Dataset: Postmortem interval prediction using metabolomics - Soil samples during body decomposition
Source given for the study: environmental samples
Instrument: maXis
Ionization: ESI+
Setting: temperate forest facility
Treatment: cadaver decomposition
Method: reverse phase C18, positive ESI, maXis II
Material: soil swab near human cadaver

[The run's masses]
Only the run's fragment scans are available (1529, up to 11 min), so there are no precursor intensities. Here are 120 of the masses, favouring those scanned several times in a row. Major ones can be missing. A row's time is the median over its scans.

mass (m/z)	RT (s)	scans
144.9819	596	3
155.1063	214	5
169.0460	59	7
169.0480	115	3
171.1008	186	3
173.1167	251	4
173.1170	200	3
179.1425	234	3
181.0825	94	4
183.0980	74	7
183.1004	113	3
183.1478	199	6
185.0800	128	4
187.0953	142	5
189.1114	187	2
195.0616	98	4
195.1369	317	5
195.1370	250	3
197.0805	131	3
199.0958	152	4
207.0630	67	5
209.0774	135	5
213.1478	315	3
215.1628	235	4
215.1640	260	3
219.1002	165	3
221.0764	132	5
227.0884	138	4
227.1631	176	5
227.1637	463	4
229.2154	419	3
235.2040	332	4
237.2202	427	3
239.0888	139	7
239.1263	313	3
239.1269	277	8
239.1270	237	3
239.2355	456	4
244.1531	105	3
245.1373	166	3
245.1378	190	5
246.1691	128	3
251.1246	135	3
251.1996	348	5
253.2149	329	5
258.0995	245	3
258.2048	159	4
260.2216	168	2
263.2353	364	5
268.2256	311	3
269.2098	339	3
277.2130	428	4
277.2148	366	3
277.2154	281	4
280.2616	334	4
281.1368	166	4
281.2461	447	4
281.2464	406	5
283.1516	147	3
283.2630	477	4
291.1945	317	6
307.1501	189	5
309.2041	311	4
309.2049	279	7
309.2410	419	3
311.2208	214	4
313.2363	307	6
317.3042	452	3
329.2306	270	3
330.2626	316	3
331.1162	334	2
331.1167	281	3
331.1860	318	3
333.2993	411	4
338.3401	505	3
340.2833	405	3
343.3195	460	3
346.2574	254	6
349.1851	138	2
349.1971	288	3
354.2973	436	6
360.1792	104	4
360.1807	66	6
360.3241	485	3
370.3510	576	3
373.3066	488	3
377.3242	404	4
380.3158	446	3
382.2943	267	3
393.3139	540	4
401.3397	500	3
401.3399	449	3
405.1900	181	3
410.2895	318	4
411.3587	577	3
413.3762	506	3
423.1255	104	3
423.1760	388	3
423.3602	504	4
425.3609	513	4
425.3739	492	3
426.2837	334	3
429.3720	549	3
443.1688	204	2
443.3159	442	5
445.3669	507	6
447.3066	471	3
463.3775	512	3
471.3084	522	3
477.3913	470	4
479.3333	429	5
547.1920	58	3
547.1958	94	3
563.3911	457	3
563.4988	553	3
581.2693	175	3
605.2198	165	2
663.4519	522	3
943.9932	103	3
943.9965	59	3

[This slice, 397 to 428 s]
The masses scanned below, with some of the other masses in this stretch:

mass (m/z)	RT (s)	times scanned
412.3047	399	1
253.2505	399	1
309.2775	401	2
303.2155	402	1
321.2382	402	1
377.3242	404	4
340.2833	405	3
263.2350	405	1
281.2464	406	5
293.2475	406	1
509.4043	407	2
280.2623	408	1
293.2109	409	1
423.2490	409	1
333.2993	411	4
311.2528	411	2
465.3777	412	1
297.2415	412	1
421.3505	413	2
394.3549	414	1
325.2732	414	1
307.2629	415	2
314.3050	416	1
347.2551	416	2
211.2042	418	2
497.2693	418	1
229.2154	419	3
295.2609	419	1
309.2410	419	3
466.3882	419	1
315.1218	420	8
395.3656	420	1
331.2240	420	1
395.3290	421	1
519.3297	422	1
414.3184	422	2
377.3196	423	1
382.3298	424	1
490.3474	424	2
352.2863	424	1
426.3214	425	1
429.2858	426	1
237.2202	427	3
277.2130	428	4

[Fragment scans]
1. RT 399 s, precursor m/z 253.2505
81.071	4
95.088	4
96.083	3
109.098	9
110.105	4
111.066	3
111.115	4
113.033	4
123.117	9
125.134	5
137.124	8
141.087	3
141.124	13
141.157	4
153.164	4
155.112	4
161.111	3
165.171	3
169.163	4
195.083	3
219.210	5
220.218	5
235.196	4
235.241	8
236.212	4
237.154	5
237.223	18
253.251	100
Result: Losses from the precursor: H2O to 235.241. Small ions: 153.164 C11H21+, 123.117 C9H15+, 111.115 C8H15+, 81.071 C6H9+. No formula scored well. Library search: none.

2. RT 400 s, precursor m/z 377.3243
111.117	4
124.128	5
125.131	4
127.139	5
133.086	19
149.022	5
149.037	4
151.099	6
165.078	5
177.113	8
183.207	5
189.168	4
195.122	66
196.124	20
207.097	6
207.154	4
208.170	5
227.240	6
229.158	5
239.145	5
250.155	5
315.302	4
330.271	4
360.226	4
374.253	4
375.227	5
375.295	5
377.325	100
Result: Likely formula C21H44O5 ([M+H]+, ion C21H45O5+).
Ranked candidates for C21H44O5 [M+H]+:
0.38 2-[2-[2-(2-tridecoxyethoxy)ethoxy]ethoxy]ethanol, CCCCCCCCCCCCCOCCOCCOCCOCCO
0.07 2-[2-[2-(2-tridecan-6-yloxyethoxy)ethoxy]ethoxy]ethanol, CCCCCCCC(CCCCC)OCCOCCOCCOCCO
0.06 2-[2-[2-(2-tridecan-7-yloxyethoxy)ethoxy]ethoxy]ethanol, CCCCCCC(CCCCCC)OCCOCCOCCOCCO
0.06 2-[2-[2-(2-tridecan-5-yloxyethoxy)ethoxy]ethoxy]ethanol, CCCCCCCCC(CCCC)OCCOCCOCCOCCO
0.43 other
Peak assignments:
m/z 111.117 C8H15+
m/z 125.131 C9H17+
m/z 195.122 C8H19O5+ (C13H26 lost)
m/z 377.325 C21H45O5+ (precursor)

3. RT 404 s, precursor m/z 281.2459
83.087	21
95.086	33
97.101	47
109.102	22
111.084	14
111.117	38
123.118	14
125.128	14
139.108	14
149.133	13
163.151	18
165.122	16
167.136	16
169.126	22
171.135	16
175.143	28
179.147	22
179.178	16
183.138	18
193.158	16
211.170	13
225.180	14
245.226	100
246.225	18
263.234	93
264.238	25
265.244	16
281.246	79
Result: Ion formula C18H33O2+; adduct and structure open.
Peak assignments:
m/z 83.087 C6H11+ (C12H22O2 lost)
m/z 95.086 C7H11+ (C11H22O2 lost)
m/z 97.101 C7H13+ (C11H20O2 lost)
m/z 109.102 C8H13+ (C10H20O2 lost)
m/z 111.117 C8H15+ (C10H18O2 lost)
m/z 123.118 C9H15+ (C9H18O2 lost)
m/z 149.133 C11H17+ (C7H16O2 lost)
m/z 179.178 C13H23+ (C5H10O2 lost)
m/z 183.138 C11H19O2+ (C7H14 lost)
m/z 193.158 C13H21O+ (C5H12O lost)
m/z 211.170 C13H23O2+ (C5H10 lost)
m/z 245.226 C18H29+ (2 H2O lost)
m/z 263.234 C18H31O+ (H2O lost)
m/z 281.246 C18H33O2+ (precursor)

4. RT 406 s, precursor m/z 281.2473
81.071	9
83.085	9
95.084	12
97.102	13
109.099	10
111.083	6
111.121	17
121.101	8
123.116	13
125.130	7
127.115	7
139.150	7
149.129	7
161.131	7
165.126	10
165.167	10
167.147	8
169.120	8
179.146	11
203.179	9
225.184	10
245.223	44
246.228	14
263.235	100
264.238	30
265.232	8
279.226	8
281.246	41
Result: Ion formula C18H33O2+; adduct and structure open.
Peak assignments:
m/z 81.071 C6H9+
m/z 83.085 C6H11+ (C12H22O2 lost)
m/z 95.084 C7H11+ (C11H22O2 lost)
m/z 97.102 C7H13+ (C11H20O2 lost)
m/z 121.101 C9H13+ (C9H20O2 lost)
m/z 123.116 C9H15+ (C9H18O2 lost)
m/z 139.150 C10H19+ (C8H14O2 lost)
m/z 165.126 C11H17O+ (C7H16O lost)
m/z 169.120 C10H17O2+ (C8H16 lost)
m/z 203.179 C15H23+
m/z 225.184 C14H25O2+ (C4H8 lost)
m/z 263.235 C18H31O+ (H2O lost)
m/z 281.246 C18H33O2+ (precursor)

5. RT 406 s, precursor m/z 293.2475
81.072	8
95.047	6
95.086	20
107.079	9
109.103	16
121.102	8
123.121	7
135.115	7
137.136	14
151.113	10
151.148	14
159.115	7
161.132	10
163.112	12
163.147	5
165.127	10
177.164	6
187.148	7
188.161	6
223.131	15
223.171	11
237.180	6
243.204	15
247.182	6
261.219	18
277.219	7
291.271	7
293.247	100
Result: Ion formula C19H33O2+; adduct and structure open. Possibly formed in the source.
Peak assignments:
m/z 81.072 C6H9+
m/z 95.047 C6H7O+ (C13H26O lost)
m/z 95.086 C7H11+ (C12H22O2 lost)
m/z 109.103 C8H13+ (C11H20O2 lost)
m/z 121.102 C9H13+ (C10H20O2 lost)
m/z 151.113 C10H15O+ (C9H18O lost)
m/z 151.148 C11H19+ (C8H14O2 lost)
m/z 159.115 C12H15+
m/z 161.132 C12H17+ (C7H16O2 lost)
m/z 163.112 C11H15O+ (C8H18O lost)
m/z 163.147 C12H19+ (C7H14O2 lost)
m/z 165.127 C11H17O+ (C8H16O lost)
m/z 177.164 C13H21+ (C6H12O2 lost)
m/z 223.171 C14H23O2+ (C5H10 lost)
m/z 261.219 C18H29O+ (CH4O lost)
m/z 277.219 C18H29O2+ (CH4 lost)
m/z 293.247 C19H33O2+ (precursor)

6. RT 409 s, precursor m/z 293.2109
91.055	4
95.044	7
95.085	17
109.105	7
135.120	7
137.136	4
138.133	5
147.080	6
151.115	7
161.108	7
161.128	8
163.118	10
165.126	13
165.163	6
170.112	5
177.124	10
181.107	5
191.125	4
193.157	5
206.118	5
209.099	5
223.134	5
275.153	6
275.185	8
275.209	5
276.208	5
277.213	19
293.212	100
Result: Best ion formula, uncertain: C18H29O3+.

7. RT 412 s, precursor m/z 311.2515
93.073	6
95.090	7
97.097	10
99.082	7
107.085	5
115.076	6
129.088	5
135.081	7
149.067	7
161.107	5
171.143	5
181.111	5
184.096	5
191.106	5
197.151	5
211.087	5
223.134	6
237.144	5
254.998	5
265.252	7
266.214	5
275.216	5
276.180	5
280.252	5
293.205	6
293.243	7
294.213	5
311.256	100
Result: Best ion formula, uncertain: C17H36NaO3+. This ion alone may not settle the call.

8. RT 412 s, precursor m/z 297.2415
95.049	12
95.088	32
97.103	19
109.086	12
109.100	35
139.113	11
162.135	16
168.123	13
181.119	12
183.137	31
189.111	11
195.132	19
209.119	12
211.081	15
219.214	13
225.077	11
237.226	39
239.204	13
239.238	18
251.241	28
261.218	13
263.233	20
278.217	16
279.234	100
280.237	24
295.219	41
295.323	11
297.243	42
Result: Ion formula C18H33O3+; adduct and structure open. Much of the strong signal is not assigned to this ion.

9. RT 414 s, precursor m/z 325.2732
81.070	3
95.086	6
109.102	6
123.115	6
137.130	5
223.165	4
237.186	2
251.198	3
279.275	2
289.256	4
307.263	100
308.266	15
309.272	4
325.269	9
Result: Likely formula C20H36O3 ([M+H]+, ion C20H37O3+).
Peak assignments:
m/z 95.086 C7H11+
m/z 109.102 C8H13+
m/z 123.115 C9H15+
m/z 307.263 C20H35O2+ (H2O lost)

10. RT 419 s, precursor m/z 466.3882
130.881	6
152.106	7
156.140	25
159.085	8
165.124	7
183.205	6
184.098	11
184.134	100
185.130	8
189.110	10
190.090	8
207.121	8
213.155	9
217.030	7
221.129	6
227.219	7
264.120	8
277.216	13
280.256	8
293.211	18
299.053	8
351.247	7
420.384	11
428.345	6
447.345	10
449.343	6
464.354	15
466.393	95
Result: Best ion formula, uncertain: C28H52NO4+.
Peak assignments:
m/z 152.106 C9H14NO+
m/z 156.140 C9H18NO+
m/z 184.098 C9H14NO3+
m/z 184.134 C10H18NO2+
m/z 185.130 C14H17+
m/z 277.216 C18H29O2+ (C10H23NO2 lost)
m/z 293.211 C18H29O3+ (C10H23NO lost)
m/z 420.384 C27H50NO2+ (CH2O2 lost)
m/z 466.393 C28H52NO4+ (precursor)

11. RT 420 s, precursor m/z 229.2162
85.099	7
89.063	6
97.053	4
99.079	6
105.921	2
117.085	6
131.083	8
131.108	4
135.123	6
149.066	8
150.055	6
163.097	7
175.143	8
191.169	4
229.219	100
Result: Best ion formula, uncertain: C14H29O2+. This scan alone may not settle the call.

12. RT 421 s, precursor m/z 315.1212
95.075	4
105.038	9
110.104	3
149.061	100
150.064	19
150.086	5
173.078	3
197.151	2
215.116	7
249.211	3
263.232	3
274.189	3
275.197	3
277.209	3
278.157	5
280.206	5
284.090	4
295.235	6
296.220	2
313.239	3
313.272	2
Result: [M+H]+ of C18H18O5, probably Diethylene glycol dibenzoate, O=C(OCCOCCOC(=O)c1ccccc1)c1ccccc1. This scan alone may not settle the call.
Ranked candidates for C18H18O5 [M+H]+:
0.85 Diethylene glycol dibenzoate, O=C(OCCOCCOC(=O)c1ccccc1)c1ccccc1
0.15 other
Peak assignments:
m/z 149.061 C9H9O2+ (*CCOC(=O)c1ccccc1)

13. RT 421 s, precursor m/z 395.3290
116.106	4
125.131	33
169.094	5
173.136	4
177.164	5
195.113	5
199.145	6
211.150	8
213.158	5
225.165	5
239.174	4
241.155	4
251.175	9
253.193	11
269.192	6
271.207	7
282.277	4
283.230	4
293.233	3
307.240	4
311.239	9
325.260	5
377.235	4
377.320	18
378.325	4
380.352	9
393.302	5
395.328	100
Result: Best ion formula, uncertain: C28H43O+.
Ranked candidates for C28H42O [M+H]+:
0.18 dehydroergosterol, CC(C)C(C)C=CC(C)C1CCC2C3=CC=C4CC(O)CCC4(C)C3=CCC21C
0.08 CC(C)C(C)C=CC(C)C1CCC2C3=CC(O)C45CC4CCC5(C)C3=CCC21C
0.07 CC(C)C(C)C=CC(C)C1CC=C2C3=C(CCC21C)C1(C)CCC(O)CC1=CC3
0.67 other
Peak assignments:
m/z 125.131 C9H17+
m/z 177.164 C13H21+
m/z 211.150 C16H19+ (C12H24O lost)
m/z 225.165 C17H21+ (C11H22O lost)
m/z 253.193 C19H25+ (C9H18O lost)
m/z 269.192 C19H25O+ (C9H18 lost)
m/z 271.207 C19H27O+ (C9H16 lost)
m/z 307.240 C23H31+ (C5H12O lost)
m/z 311.239 C22H31O+ (C6H12 lost)
m/z 377.320 C28H41+ (H2O lost)
m/z 395.328 C28H43O+ (precursor)

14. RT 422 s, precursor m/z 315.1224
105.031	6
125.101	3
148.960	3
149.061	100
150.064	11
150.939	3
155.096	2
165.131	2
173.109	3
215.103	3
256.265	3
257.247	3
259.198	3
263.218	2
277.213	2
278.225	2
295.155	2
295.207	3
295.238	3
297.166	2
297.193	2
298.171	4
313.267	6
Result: [M+H]+ of C18H18O5, probably Diethylene glycol dibenzoate, O=C(OCCOCCOC(=O)c1ccccc1)c1ccccc1. This scan alone may not settle the call.
Ranked candidates for C18H18O5 [M+H]+:
0.86 Diethylene glycol dibenzoate, O=C(OCCOCCOC(=O)c1ccccc1)c1ccccc1
0.14 other
Peak assignments:
m/z 149.061 C9H9O2+ (*CCOC(=O)c1ccccc1)

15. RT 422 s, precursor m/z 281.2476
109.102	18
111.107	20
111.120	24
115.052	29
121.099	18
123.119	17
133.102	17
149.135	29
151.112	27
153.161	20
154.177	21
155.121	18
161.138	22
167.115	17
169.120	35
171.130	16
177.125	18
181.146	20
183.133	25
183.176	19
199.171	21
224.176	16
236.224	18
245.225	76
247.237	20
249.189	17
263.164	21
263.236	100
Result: Best ion formula, uncertain: C18H33O2+. Much of the strong signal is not assigned to this ion.

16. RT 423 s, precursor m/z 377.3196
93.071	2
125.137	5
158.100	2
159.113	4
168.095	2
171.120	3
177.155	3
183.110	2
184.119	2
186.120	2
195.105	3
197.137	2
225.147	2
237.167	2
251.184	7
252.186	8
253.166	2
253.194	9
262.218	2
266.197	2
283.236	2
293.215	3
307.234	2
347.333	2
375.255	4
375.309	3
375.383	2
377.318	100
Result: Best ion formula, uncertain: C28H41+. This ion alone may not settle the call.

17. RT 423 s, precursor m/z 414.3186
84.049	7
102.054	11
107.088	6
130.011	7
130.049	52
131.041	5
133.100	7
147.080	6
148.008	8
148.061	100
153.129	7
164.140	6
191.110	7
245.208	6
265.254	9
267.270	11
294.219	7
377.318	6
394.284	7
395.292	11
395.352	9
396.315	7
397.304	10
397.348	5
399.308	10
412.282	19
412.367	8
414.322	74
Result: [M+H]+ of C23H43NO5; a weak lead is Glu-C18:0, CCCCCCCCCCCCCCCCCC(=O)NC(CCC(=O)O)C(=O)O or something close to it. Class: Carboxylic acids and derivatives.
Peak assignments:
m/z 102.054 C4H8NO2+
m/z 130.049 C5H8NO3+
m/z 133.100 C10H13+
m/z 147.080 C10H11O+
m/z 148.061 C5H10NO4+
m/z 265.254 C18H33O+ (C5H11NO4 lost)
m/z 267.270 C18H35O+ (C5H9NO4 lost)
m/z 396.315 C23H42NO4+ (H2O lost)
m/z 414.322 C23H44NO5+ (precursor)

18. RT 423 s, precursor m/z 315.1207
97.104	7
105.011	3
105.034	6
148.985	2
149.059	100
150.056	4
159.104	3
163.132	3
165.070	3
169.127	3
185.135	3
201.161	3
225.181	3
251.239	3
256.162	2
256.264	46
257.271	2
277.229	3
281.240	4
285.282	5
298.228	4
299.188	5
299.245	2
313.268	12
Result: [M+H]+ of C18H18O5, probably Diethylene glycol dibenzoate, O=C(OCCOCCOC(=O)c1ccccc1)c1ccccc1. This scan alone may not settle the call.
Ranked candidates for C18H18O5 [M+H]+:
0.87 Diethylene glycol dibenzoate, O=C(OCCOCCOC(=O)c1ccccc1)c1ccccc1
0.13 other
Peak assignments:
m/z 105.034 C7H5O+ benzoyl
m/z 149.059 C9H9O2+ (*CCOC(=O)c1ccccc1)

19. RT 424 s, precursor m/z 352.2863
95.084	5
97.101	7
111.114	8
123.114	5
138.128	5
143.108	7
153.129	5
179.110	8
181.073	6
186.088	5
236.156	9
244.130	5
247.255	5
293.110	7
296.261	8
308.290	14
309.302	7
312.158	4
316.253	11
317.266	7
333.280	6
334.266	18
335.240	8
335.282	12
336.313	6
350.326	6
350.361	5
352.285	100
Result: Small ions: 143.108 C8H15O2+, 97.101 C7H13+. No formula scored well. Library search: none.

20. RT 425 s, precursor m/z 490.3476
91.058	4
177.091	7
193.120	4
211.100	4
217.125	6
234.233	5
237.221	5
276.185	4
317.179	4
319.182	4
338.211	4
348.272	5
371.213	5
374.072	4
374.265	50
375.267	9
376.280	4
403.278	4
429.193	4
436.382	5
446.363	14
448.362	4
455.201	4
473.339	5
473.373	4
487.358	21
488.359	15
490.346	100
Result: Losses from the precursor: CO2 to 446.363. No formula scored well. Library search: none.

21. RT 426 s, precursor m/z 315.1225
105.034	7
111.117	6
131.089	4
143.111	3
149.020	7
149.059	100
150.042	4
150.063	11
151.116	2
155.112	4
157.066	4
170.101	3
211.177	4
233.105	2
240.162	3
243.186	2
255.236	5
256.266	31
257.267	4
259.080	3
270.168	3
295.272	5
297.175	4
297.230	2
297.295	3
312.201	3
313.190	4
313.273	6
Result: [M+H]+ of C18H18O5; a weak lead is Diethylene glycol dibenzoate, O=C(OCCOCCOC(=O)c1ccccc1)c1ccccc1 or something close to it.
Ranked candidates for C18H18O5 [M+H]+:
0.43 Diethylene glycol dibenzoate, O=C(OCCOCCOC(=O)c1ccccc1)c1ccccc1
0.57 other
Peak assignments:
m/z 105.034 C7H5O+
m/z 149.059 C9H9O2+ (C9H10O3 lost)
m/z 157.066 C11H9O+ (C7H10O4 lost)

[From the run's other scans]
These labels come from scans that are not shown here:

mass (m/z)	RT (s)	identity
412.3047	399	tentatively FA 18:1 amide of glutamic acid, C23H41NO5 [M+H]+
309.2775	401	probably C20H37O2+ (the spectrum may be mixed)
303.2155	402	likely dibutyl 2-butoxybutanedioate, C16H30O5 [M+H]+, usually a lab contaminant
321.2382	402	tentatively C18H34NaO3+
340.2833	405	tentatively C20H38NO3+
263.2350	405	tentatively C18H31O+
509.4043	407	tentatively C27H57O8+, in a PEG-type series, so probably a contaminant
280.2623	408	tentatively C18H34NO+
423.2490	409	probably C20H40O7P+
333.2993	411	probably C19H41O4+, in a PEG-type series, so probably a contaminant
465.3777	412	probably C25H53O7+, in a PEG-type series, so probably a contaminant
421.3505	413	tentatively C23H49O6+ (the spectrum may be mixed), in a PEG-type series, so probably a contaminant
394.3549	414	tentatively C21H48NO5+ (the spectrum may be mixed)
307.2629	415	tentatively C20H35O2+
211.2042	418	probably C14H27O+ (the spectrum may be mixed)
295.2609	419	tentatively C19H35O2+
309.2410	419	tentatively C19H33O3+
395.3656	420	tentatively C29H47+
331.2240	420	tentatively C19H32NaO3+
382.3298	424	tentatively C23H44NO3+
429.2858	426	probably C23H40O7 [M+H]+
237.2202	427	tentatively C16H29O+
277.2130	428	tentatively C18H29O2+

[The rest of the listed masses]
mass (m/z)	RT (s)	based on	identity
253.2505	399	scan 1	unlabelled
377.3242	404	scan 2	probably C21H44O5 [M+H]+, in a PEG-type series, so probably a contaminant
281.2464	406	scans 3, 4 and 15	C18H33O2+
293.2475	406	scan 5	C19H33O2+
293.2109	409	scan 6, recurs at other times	tentatively C18H29O3+ (perhaps background, or a peak's tail)
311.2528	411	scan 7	tentatively C17H36NaO3+
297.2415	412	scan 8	probably C18H33O3+ (the spectrum may be mixed)
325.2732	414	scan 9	probably C20H36O3 [M+H]+
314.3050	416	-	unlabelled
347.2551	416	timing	probably [M+Na]+ of the molecule that gives 325.2732 (C20H36O3)
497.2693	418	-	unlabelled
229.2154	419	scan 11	tentatively C14H29O2+
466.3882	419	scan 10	tentatively C28H52NO4+
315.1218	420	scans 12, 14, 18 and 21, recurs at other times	likely Diethylene glycol dibenzoate, C18H18O5 [M+H]+, usually a lab contaminant (perhaps background, or a peak's tail)
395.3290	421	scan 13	tentatively C28H43O+
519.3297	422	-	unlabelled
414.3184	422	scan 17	tentatively Glu-C18:0 or an isomer, C23H43NO5 [M+H]+
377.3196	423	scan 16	tentatively C28H41+
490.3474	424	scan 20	unlabelled
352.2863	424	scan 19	unlabelled
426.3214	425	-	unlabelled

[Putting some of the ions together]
- At 414 s, 2 masses probably come from one molecule, C20H36O3: 325.2732 [M+H]+ and 347.2551 [M+Na]+.